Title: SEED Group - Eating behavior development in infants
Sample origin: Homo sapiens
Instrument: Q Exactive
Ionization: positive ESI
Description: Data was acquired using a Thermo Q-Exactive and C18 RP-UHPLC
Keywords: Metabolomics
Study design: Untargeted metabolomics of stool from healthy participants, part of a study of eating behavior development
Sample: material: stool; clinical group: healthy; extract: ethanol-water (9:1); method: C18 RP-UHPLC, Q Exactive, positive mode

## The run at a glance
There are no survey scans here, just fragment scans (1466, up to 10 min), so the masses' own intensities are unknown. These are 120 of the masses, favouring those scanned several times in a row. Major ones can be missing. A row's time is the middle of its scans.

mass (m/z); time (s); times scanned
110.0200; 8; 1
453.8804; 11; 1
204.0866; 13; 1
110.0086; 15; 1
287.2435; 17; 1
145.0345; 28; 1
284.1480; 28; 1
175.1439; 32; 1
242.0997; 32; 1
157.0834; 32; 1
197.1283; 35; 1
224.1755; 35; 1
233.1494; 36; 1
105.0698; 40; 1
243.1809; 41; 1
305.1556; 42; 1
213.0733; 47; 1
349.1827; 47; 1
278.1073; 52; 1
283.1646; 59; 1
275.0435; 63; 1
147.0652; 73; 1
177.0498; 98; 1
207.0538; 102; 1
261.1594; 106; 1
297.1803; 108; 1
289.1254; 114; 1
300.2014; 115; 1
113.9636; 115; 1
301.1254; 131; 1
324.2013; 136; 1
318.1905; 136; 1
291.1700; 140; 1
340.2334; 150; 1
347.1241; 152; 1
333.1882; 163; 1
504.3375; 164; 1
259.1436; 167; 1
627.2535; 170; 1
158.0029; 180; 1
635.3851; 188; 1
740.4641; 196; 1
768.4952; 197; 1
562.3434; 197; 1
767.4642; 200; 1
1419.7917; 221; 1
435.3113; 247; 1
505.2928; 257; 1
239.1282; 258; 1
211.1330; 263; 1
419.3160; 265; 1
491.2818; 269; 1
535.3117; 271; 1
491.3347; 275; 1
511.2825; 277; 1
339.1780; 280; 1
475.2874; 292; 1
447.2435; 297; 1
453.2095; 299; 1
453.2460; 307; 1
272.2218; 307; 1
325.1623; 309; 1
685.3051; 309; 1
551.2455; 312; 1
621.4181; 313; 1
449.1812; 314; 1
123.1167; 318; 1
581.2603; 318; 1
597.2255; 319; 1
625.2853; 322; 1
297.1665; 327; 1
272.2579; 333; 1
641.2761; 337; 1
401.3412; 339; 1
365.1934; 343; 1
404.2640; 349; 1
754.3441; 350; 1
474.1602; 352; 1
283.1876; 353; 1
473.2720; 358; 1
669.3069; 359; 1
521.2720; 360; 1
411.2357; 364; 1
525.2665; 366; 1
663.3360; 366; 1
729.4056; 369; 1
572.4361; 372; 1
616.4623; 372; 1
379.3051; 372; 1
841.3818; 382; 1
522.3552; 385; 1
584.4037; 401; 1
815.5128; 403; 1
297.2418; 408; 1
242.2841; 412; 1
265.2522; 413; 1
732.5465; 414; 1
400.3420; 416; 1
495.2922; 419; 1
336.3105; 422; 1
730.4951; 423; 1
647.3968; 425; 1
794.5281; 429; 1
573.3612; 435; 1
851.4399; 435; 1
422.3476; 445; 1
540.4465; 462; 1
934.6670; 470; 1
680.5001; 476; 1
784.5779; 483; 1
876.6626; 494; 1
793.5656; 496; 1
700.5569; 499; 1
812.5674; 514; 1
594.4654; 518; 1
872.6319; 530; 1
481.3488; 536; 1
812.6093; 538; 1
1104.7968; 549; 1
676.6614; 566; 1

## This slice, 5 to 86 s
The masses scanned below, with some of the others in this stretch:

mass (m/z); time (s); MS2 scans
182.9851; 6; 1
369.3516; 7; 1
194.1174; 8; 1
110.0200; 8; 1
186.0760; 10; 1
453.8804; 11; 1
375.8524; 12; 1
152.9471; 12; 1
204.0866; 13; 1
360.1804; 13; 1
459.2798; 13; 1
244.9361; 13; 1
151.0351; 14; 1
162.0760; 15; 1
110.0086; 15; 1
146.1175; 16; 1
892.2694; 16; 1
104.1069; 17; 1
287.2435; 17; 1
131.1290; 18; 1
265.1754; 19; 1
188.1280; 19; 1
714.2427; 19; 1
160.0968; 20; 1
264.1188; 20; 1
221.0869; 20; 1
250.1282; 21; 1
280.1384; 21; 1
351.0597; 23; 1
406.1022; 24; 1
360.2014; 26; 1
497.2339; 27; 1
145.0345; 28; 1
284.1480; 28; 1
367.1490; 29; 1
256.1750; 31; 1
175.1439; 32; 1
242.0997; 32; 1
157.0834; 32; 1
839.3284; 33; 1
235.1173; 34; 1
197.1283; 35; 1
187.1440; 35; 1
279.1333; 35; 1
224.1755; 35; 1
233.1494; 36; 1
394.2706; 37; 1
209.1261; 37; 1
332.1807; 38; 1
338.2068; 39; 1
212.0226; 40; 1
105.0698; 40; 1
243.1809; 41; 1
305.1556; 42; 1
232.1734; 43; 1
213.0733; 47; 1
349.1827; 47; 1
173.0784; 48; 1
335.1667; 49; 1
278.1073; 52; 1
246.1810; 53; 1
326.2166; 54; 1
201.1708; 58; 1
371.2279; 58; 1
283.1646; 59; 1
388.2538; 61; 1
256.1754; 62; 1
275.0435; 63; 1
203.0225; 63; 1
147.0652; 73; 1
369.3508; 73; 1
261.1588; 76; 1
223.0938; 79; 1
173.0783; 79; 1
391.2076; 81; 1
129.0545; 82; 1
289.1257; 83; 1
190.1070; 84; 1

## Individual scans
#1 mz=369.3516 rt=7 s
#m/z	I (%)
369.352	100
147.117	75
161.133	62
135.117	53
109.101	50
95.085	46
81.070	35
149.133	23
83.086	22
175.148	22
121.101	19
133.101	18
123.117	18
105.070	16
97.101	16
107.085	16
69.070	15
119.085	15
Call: Ion formula C27H45+; adduct and structure open. Estimated probability 1.00. Class: Steroids and steroid derivatives.
Peak formulas, by exact mass: 69.070 C5H9+; 81.070 C6H9+; 83.086 C6H11+; 95.085 C7H11+; 97.101 C7H13+; 105.070 C8H9+; 107.085 C8H11+; 109.101 C8H13+; 119.085 C9H11+; 121.101 C9H13+; 123.117 C9H15+; 135.117 C10H15+; 147.117 C11H15+; 149.133 C11H17+; 161.133 C12H17+; 175.148 C13H19+ (loss of C14H26); 369.352 C27H45+ precursor

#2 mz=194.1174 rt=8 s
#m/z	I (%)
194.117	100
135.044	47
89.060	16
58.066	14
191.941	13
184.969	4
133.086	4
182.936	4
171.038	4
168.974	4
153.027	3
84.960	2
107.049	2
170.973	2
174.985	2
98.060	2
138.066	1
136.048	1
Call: Ion formula C11H16NO2+; adduct and structure open. Estimated probability 0.99.
Peak formulas, by exact mass: 58.066 C3H8N+ (loss of C8H8O2); 107.049 C7H7O+ (loss of C4H9NO); 135.044 C8H7O2+ (loss of C3H9N); 194.117 C11H16NO2+ precursor
Chance of each structure for C11H16NO2 [M]+: (4-carboxyphenyl)methyl-trimethylazanium, C[N+](C)(C)Cc1ccc(C(=O)O)cc1: 28%; other: 72%

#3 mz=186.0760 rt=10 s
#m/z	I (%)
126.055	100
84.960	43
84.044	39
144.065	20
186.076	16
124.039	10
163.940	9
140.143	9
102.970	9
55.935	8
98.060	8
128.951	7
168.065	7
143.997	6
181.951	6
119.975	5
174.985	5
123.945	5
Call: Ion formula C8H12NO4+; adduct and structure open. Estimated probability 1.00.
Peak formulas, by exact mass: 84.044 C4H6NO+ (loss of C4H6O3); 98.060 C5H8NO+ (loss of C3H4O3); 124.039 C6H6NO2+ (loss of C2H6O2); 126.055 C6H8NO2+ (loss of C2H4O2); 144.065 C6H10NO3+ (loss of C2H2O); 168.065 C8H10NO3+ (loss of H2O); 186.076 C8H12NO4+ precursor
Chance of each structure for C8H13NO5 [M+H-H2O]+: CC(=O)NC1C2OCC(O2)C(O)C1O: 17%; other: 83%

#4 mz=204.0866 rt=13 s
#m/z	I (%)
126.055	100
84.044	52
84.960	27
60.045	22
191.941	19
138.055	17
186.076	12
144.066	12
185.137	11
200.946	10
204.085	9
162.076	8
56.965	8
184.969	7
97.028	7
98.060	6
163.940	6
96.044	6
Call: Ion formula C8H14NO5+; adduct and structure open. May be an in-source fragment. Estimated probability 1.00.
Peak formulas, by exact mass: 60.045 C2H6NO+ (loss of C6H8O4); 84.044 C4H6NO+ (loss of C4H8O4); 96.044 C5H6NO+ (loss of C3H8O4); 97.028 C5H5O2+ (loss of C3H9NO3); 98.060 C5H8NO+ (loss of C3H6O4); 126.055 C6H8NO2+ (loss of C2H6O3); 138.055 C7H8NO2+; 144.066 C6H10NO3+ (loss of C2H4O2); 162.076 C6H12NO4+ (loss of C2H2O); 186.076 C8H12NO4+ (loss of H2O); 204.085 C8H14NO5+ precursor

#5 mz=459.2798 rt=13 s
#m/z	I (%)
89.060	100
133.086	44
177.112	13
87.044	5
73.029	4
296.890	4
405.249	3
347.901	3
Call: Best structure, with high confidence: decaethylene glycol, OCCOCCOCCOCCOCCOCCOCCOCCOCCOCCO (C20H42O11, [M+H]+). Estimated probability 0.92.
Peak formulas, by exact mass: 87.044 C4H7O2+; 89.060 C4H9O2+ from *CCOCCO; 177.112 C8H17O4+ from *CCOCCOCCOCCO
Chance of each structure for C20H42O11 [M+H]+: decaethylene glycol, OCCOCCOCCOCCOCCOCCOCCOCCOCCOCCO: 92%; other: 8%

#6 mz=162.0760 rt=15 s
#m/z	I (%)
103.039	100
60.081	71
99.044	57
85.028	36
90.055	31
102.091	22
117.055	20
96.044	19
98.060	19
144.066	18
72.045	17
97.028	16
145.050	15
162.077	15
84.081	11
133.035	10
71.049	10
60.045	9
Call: Ion formula C6H12NO4+; adduct and structure open. Estimated probability 1.00.
Peak formulas, by exact mass: 60.045 C2H6NO+ (loss of C4H6O3); 60.081 C3H10N+ (loss of C3H2O4); 71.049 C4H7O+ (loss of C2H5NO3); 72.045 C3H6NO+ (loss of C3H6O3); 84.081 C5H10N+ (loss of CH2O4); 85.028 C4H5O2+ (loss of C2H7NO2); 90.055 C3H8NO2+ (loss of C3H4O2); 96.044 C5H6NO+; 97.028 C5H5O2+; 98.060 C5H8NO+ (loss of CH2O2 + H2O); 99.044 C5H7O2+ (loss of CH5NO2); 103.039 C4H7O3+ (loss of C2H5NO); 117.055 C5H9O3+ (loss of CH3NO); 144.066 C6H10NO3+ (loss of H2O); 145.050 C6H9O4+ (loss of NH3); 162.077 C6H12NO4+ precursor

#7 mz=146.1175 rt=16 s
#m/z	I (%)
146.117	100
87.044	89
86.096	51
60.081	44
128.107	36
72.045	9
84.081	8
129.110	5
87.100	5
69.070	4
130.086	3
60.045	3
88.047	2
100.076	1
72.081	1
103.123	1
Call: Ion formula C7H16NO2+; adduct and structure open. Estimated probability 1.00.
Peak formulas, by exact mass: 60.081 C3H10N+ (loss of C4H6O2); 69.070 C5H9+ (loss of C2H7NO2); 72.045 C3H6NO+ (loss of C4H10O); 84.081 C5H10N+ (loss of C2H6O2); 86.096 C5H12N+ (loss of C2H4O2); 87.044 C4H7O2+ (loss of C3H9N); 128.107 C7H14NO+ (loss of H2O); 146.117 C7H16NO2+ precursor

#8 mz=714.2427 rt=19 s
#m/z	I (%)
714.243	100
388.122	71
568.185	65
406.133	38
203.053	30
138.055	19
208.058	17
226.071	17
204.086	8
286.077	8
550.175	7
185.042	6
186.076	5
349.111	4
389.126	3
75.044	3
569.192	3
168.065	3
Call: C26H45NNaO20+; most likely C26H45NO20 as [M+Na]+. No structure assigned. Estimated probability 0.97.
Peak formulas, by exact mass: 75.044 C3H7O2+; 138.055 C7H8NO2+; 168.065 C8H10NO3+; 185.042 C6H10NaO5+; 186.076 C8H12NO4+; 203.053 C6H12NaO6+; 204.086 C8H14NO5+; 208.058 C8H11NNaO4+; 226.071 C10H12NO5+; 286.077 C8H16NO10+; 349.111 C12H22NaO10+; 388.122 C14H23NNaO10+; 550.175 C20H33NNaO15+ (loss of C6H12O5); 568.185 C20H35NNaO16+ (loss of C6H10O4); 569.192 C19H37O19+ (loss of C7H8NNaO); 714.243 C26H45NNaO20+ precursor
Chance of each structure for C26H45NO20 [M+Na]+: beta-Galp-(1->4)-[alpha-Fucp-(1->3)]-GlcpNAc-(1->3)-Galp, CC(=O)NC1C(OC2C(O)C(O)OC(CO)C2O)OC(CO)C(OC2OC(CO)C(O)C(O)C2O)C1OC1OC(C)C(O)C(O)C1O: 6%; alpha-Fucp-(1->2)-Galp-(1->3)-GlcpNAc-(1->3)-Galp, CC(=O)NC1C(OC2C(O)C(O)OC(CO)C2O)OC(CO)C(O)C1OC1OC(CO)C(O)C(O)C1OC1OC(C)C(O)C(O)C1O: 4%; other: 90%

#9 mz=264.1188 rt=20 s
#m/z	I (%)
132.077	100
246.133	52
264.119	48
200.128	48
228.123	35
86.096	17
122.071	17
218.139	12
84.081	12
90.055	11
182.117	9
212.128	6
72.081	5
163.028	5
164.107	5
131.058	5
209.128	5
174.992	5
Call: Ion formula C9H18N3O6+; adduct and structure open. Another ion of the same compound would help confirm this. Estimated probability 0.95.
Peak formulas, by exact mass: 72.081 C4H10N+ (loss of C5H8N2O6); 84.081 C5H10N+ (loss of C4H8N2O6); 86.096 C5H12N+ (loss of C4H6N2O6); 90.055 C3H8NO2+ (loss of C6H10N2O4); 122.071 C6H8N3+; 132.077 C4H10N3O2+ (loss of C5H8O4); 264.119 C9H18N3O6+ precursor

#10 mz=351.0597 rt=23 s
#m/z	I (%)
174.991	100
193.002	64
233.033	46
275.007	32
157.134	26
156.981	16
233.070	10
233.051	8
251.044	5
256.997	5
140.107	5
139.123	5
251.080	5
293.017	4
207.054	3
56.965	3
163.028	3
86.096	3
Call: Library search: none. Tentative formulas, best first: C10H15N4O8S+, score 0.11. Small ions: 140.107 C8H14NO+, 139.123 C8H15N2+.

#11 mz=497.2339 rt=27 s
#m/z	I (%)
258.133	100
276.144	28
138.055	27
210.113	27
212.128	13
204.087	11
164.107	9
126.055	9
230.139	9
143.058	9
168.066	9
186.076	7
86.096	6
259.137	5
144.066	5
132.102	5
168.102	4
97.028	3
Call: C20H37N2O12+; most likely C20H36N2O12 as [M+H]+. No structure assigned. Estimated probability 0.97.
Peak formulas, by exact mass: 86.096 C5H12N+; 126.055 C6H8NO2+; 132.102 C6H14NO2+; 138.055 C7H8NO2+; 144.066 C6H10NO3+; 164.107 C10H14NO+; 168.066 C8H10NO3+; 168.102 C9H14NO2+; 186.076 C8H12NO4+; 204.087 C8H14NO5+; 210.113 C11H16NO3+; 212.128 C11H18NO3+; 230.139 C11H20NO4+; 258.133 C12H20NO5+; 276.144 C12H22NO6+

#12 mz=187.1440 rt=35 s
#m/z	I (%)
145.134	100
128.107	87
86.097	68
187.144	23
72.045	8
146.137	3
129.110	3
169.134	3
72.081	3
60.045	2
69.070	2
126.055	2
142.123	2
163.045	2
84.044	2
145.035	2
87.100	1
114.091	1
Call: [M+H]+ of N-(5-acetamidopentyl)acetamide (C9H18N2O2); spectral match. CC(=O)NCCCCCNC(C)=O.
Peak formulas, by exact mass: 60.045 C2H6NO+ (loss of C7H13NO); 69.070 C5H9+ (loss of C4H10N2O2); 72.045 C3H6NO+ (loss of C6H13NO); 72.081 C4H10N+ (loss of C5H9NO2); 86.097 C5H12N+ (loss of C4H7NO2); 114.091 C6H12NO+ from *CCCCNC(C)=O; 128.107 C7H14NO+ from *CCCCCNC(C)=O; 145.134 C7H17N2O+ (loss of C2H2O); 169.134 C9H17N2O+ (loss of H2O); 187.144 C9H19N2O2+ precursor

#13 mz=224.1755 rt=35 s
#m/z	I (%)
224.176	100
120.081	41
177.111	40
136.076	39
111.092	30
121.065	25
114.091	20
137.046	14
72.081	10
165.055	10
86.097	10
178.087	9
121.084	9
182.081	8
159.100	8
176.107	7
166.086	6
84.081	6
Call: Ion formula C12H22N3O+; adduct and structure open. A better scan would help confirm this. Estimated probability 0.95.
Peak formulas, by exact mass: 72.081 C4H10N+ (loss of C8H12N2O); 84.081 C5H10N+ (loss of C7H12N2O); 86.097 C5H12N+ (loss of C7H10N2O); 111.092 C6H11N2+ (loss of C6H11NO); 114.091 C6H12NO+ (loss of C6H10N2); 120.081 C8H10N+ (loss of C4H12N2O); 121.065 C8H9O+ (loss of C4H13N3); 136.076 C8H10NO+ (loss of C4H12N2); 224.176 C12H22N3O+ precursor

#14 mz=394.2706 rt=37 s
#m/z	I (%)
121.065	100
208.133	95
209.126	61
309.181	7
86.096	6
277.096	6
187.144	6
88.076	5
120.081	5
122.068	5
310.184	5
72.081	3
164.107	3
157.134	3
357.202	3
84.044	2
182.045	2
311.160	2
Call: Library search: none. Tentative formulas, best first: C19H41NO5P+, score 0.14. Small ions: 121.065 C8H9O+, 120.081 C8H10N+, 88.076 C4H10NO+, 86.096 C5H12N+.

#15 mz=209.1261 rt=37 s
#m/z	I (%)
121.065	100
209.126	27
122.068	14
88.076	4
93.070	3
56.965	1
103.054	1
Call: Comes out with scan 12, and together they fit one molecule, C9H18N2O2, as [M+H]+ there and [M+Na]+ here. Best structure, with high confidence: N-(5-acetamidopentyl)acetamide, CC(=O)NCCCCCNC(C)=O (C9H18N2O2, [M+Na]+). Estimated probability 0.93. Class: Carboxylic acids and derivatives. Another ion of the same compound would help confirm this.
Peak formulas, by exact mass: 121.065 C8H9O+; 209.126 C9H18N2NaO2+ precursor

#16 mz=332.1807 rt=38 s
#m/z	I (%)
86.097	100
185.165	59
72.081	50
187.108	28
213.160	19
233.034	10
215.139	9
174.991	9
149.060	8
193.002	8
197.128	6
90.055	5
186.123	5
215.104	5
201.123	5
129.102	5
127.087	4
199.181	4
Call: C14H26N3O6+; most likely C14H25N3O6 as [M+H]+. No structure assigned. Estimated probability 0.90.
Peak formulas, by exact mass: 72.081 C4H10N+; 86.097 C5H12N+; 90.055 C3H8NO2+; 127.087 C6H11N2O+; 129.102 C6H13N2O+; 149.060 C9H9O2+; 185.165 C10H21N2O+ (loss of C4H5NO5); 186.123 C8H16N3O2+ (loss of C6H10O4); 187.108 C8H15N2O3+ (loss of C6H11NO3); 197.128 C10H17N2O2+ (loss of C4H9NO4); 199.181 C11H23N2O+ (loss of C3H3NO5); 201.123 C9H17N2O3+ (loss of C5H9NO3); 213.160 C11H21N2O2+ (loss of C3H5NO4); 215.139 C10H19N2O3+ (loss of C4H7NO3)

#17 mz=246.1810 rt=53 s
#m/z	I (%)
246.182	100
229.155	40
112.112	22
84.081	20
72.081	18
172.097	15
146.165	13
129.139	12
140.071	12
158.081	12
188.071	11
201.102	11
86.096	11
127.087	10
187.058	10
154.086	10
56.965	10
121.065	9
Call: C11H24N3O3+; most likely C11H23N3O3 as [M+H]+. No structure assigned. Estimated probability 0.72.
Peak formulas, by exact mass: 72.081 C4H10N+ (loss of C7H14N2O3); 84.081 C5H10N+ (loss of C6H14N2O3); 86.096 C5H12N+ (loss of C6H12N2O3); 112.112 C7H14N+ (loss of C4H10N2O3); 121.065 C8H9O+; 127.087 C6H11N2O+ (loss of C5H13NO2); 129.139 C7H17N2+ (loss of C4H7NO3); 146.165 C7H20N3+ (loss of C4H4O3); 154.086 C8H12NO2+; 158.081 C7H12NO3+ (loss of C4H12N2); 172.097 C8H14NO3+ (loss of C3H10N2); 229.155 C11H21N2O3+ (loss of NH3); 246.182 C11H24N3O3+ precursor
Chance of each structure for C11H23N3O3 [M+H]+: N8-succinylspermidine, NCCCNCCCCNC(=O)CCC(=O)O: 21%; other: 79%

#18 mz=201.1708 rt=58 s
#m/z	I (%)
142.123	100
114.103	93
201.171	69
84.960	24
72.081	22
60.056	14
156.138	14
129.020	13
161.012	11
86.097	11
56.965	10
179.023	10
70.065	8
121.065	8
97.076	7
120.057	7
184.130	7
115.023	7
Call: C9H21N4O+; most likely C9H20N4O as [M+H]+. No structure assigned. Estimated probability 0.92. Class: Organonitrogen compounds.
Peak formulas, by exact mass: 70.065 C4H8N+ (loss of C5H13N3O); 72.081 C4H10N+ (loss of C5H11N3O); 86.097 C5H12N+ (loss of C4H9N3O); 97.076 C5H9N2+ (loss of C4H12N2O); 114.103 C5H12N3+ (loss of C4H9NO); 142.123 C8H16NO+ (loss of CH5N3); 201.171 C9H21N4O+ precursor

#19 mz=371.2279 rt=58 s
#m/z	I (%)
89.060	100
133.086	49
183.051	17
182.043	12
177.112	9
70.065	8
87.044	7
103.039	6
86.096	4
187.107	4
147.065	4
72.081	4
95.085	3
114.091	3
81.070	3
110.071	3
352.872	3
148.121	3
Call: [M+H]+ of C16H34O9, probably Octaethylene glycol, OCCOCCOCCOCCOCCOCCOCCOCCO. Estimated probability 0.87.
Peak formulas, by exact mass: 87.044 C4H7O2+; 89.060 C4H9O2+ from *CCOCCO; 103.039 C4H7O3+; 147.065 C6H11O4+; 177.112 C8H17O4+ from *CCOCCOCCOCCO
Chance of each structure for C16H34O9 [M+H]+: Octaethylene glycol, OCCOCCOCCOCCOCCOCCOCCOCCO: 87%; other: 13%

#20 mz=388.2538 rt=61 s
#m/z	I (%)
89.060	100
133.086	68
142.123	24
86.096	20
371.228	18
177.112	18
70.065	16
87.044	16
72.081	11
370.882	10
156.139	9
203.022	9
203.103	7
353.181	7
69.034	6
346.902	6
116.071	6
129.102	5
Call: Appears at about the same time as scan 19, and the two masses fit one molecule, C16H34O9, as [M+H]+ there and [M+NH4]+ here. That would make the ion C16H38NO9+.
Peak formulas, by exact mass: 69.034 C4H5O+; 87.044 C4H7O2+; 89.060 C4H9O2+; 156.139 C9H18NO+; 177.112 C8H17O4+; 371.228 C16H35O9+ (loss of NH3)

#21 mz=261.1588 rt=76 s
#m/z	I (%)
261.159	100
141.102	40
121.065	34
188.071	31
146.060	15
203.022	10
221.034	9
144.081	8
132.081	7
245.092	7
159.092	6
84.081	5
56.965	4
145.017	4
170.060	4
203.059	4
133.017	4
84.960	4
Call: C15H21N2O2+; most likely C15H20N2O2 as [M+H]+. No structure assigned. Estimated probability 0.81.
Peak formulas, by exact mass: 84.081 C5H10N+ (loss of C10H11NO2); 121.065 C8H9O+ (loss of C7H12N2O); 132.081 C9H10N+ (loss of C6H11NO2); 141.102 C7H13N2O+ (loss of C8H8O); 144.081 C10H10N+ (loss of C5H11NO2); 146.060 C9H8NO+ (loss of C6H13NO); 159.092 C10H11N2+ (loss of C5H10O2); 188.071 C11H10NO2+ (loss of C4H11N); 261.159 C15H21N2O2+ precursor

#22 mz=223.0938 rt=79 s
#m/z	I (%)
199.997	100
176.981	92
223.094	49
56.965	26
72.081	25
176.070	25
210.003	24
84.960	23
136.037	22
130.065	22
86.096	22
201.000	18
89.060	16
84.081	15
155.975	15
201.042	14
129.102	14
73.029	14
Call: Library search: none. No formula scored well. Small ions: 130.065 C9H8N+, 129.102 C6H13N2O+, 89.060 C4H9O2+, 86.096 C5H12N+, 84.081 C5H10N+, 73.029 C3H5O2+, 72.081 C4H10N+. Possible markers: 130.065 (indole methylene), 89.060 (polyethylene glycol unit), 86.096 (leucine or isoleucine immonium).

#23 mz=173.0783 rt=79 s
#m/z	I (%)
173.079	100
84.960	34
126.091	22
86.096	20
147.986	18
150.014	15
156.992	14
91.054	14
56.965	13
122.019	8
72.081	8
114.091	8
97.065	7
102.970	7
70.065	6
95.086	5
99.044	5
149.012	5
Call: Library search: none. No formula scored well. Small ions: 99.044 C5H7O2+, 70.065 C4H8N+. Possible markers: 70.065 (proline immonium).

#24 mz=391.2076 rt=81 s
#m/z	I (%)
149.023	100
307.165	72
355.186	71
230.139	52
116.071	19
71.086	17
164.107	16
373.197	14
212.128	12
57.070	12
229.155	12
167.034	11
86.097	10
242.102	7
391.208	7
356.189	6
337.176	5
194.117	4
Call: C17H31N2O8+; most likely C17H30N2O8 as [M+H]+. No structure assigned. Estimated probability 0.92. Class: Carboxylic acids and derivatives. A better scan would help confirm this.
Peak formulas, by exact mass: 57.070 C4H9+; 71.086 C5H11+; 86.097 C5H12N+; 116.071 C5H10NO2+; 149.023 C8H5O3+; 164.107 C10H14NO+; 167.034 C8H7O4+; 194.117 C11H16NO2+ (loss of C6H15NO6); 212.128 C11H18NO3+ (loss of C6H13NO5); 229.155 C11H21N2O3+ (loss of C6H10O5); 230.139 C11H20NO4+ (loss of C6H11NO4); 242.102 C11H16NO5+ (loss of C6H15NO3); 307.165 C16H23N2O4+; 337.176 C17H25N2O5+ (loss of 3 H2O); 355.186 C17H27N2O6+ (loss of 2 H2O); 373.197 C17H29N2O7+ (loss of H2O); 391.208 C17H31N2O8+ precursor
Chance of each structure for C17H30N2O8 [M+H]+: CC(C)CC(NCC(=O)C(O)C(O)C(O)CO)C(=O)N1CCCC1C(=O)O (in silico): 13%; other: 87%

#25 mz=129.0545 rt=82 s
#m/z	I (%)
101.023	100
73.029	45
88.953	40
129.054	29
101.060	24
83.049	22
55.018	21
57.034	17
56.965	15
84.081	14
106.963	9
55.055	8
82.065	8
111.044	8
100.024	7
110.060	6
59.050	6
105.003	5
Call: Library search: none. No formula scored well. Losses from the precursor: CO to 101.060, C2H4 to 101.023, CH2O2 to 83.049. Small ions: 111.044 C6H7O2+, 101.060 C5H9O2+, 101.023 C4H5O3+, 83.049 C5H7O+, 73.029 C3H5O2+, 59.050 C3H7O+, 57.034 C3H5O+, 55.055 C4H7+, 55.018 C3H3O+.

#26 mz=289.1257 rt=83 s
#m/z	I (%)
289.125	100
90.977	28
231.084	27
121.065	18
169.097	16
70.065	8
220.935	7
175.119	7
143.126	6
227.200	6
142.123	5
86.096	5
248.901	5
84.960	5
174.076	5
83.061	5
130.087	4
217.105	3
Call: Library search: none. No formula scored well. Small ions: 169.097 C8H13N2O2+, 142.123 C8H16NO+, 130.087 C6H12NO2+, 121.065 C8H9O+, 86.096 C5H12N+, 83.061 C4H7N2+, 70.065 C4H8N+. Possible markers: 86.096 (leucine or isoleucine immonium), 70.065 (proline immonium).

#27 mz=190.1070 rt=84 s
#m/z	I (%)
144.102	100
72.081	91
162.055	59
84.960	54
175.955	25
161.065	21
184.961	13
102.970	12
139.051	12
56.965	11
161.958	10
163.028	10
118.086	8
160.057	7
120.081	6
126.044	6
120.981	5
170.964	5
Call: Ion formula C8H16NO4+; adduct and structure open. A better scan would help confirm this.

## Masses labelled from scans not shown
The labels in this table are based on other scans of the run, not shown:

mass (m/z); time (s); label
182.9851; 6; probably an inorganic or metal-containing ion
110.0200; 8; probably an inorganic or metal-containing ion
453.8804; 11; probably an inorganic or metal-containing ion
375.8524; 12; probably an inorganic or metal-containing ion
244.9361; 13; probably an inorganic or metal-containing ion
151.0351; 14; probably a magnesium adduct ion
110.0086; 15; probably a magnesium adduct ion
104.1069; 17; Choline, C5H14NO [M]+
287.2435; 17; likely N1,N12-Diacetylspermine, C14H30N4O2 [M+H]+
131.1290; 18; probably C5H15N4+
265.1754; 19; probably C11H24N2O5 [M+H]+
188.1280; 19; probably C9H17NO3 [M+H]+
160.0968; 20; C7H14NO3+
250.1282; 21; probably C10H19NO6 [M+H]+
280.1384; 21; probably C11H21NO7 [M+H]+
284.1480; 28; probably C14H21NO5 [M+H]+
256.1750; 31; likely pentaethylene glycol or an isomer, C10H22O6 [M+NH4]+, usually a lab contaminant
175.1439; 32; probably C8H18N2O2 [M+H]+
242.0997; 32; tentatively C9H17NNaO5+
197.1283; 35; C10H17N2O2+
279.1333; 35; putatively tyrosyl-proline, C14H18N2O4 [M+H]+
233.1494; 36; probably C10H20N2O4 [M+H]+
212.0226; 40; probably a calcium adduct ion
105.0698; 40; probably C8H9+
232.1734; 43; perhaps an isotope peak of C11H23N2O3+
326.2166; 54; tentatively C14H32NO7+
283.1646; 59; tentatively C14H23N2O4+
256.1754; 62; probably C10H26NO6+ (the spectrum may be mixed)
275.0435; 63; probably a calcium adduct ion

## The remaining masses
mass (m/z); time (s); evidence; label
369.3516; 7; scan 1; C27H45+
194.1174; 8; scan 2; C11H16NO2+
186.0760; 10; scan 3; C8H12NO4+
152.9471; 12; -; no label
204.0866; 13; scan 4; C8H14NO5+
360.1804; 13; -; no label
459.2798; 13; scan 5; decaethylene glycol, C20H42O11 [M+H]+, usually a lab contaminant
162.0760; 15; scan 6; C6H12NO4+
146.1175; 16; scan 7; C7H16NO2+
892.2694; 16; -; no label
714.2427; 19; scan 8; probably C26H45NO20 [M+Na]+
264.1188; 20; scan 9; probably C9H18N3O6+
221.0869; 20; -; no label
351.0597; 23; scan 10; no label
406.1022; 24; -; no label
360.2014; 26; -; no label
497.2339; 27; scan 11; probably C20H36N2O12 [M+H]+
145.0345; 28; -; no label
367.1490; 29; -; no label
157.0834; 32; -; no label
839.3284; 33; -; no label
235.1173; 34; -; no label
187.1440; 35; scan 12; putatively N-(5-acetamidopentyl)acetamide, C9H18N2O2 [M+H]+
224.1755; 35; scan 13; probably C12H22N3O+
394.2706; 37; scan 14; no label
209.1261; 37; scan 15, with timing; probably [M+Na]+ of the molecule that gives 187.1440 (putatively N-(5-acetamidopentyl)acetamide)
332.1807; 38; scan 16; probably C14H25N3O6 [M+H]+
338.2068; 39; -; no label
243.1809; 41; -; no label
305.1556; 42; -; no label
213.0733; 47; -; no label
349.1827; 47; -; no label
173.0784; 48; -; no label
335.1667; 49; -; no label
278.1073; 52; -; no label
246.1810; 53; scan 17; probably C11H23N3O3 [M+H]+
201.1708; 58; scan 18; probably C9H20N4O [M+H]+
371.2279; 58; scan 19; likely Octaethylene glycol, C16H34O9 [M+H]+, usually a lab contaminant
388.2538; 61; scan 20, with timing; probably [M+NH4]+ of the molecule that gives 371.2279 (likely Octaethylene glycol), usually a lab contaminant
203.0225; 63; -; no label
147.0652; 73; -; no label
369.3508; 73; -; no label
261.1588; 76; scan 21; probably C15H20N2O2 [M+H]+
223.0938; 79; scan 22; no label
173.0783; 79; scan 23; no label
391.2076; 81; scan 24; probably C17H30N2O8 [M+H]+
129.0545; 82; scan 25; no label
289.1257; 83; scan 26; no label
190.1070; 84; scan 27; probably C8H16NO4+

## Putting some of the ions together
- At 35 s, 2 masses probably come from one molecule, putatively N-(5-acetamidopentyl)acetamide (C9H18N2O2): 187.1440 [M+H]+ and 209.1261 [M+Na]+.
- At 58 s, 2 masses probably come from one molecule, likely Octaethylene glycol (C16H34O9), usually a lab contaminant: 371.2279 [M+H]+ and 388.2538 [M+NH4]+.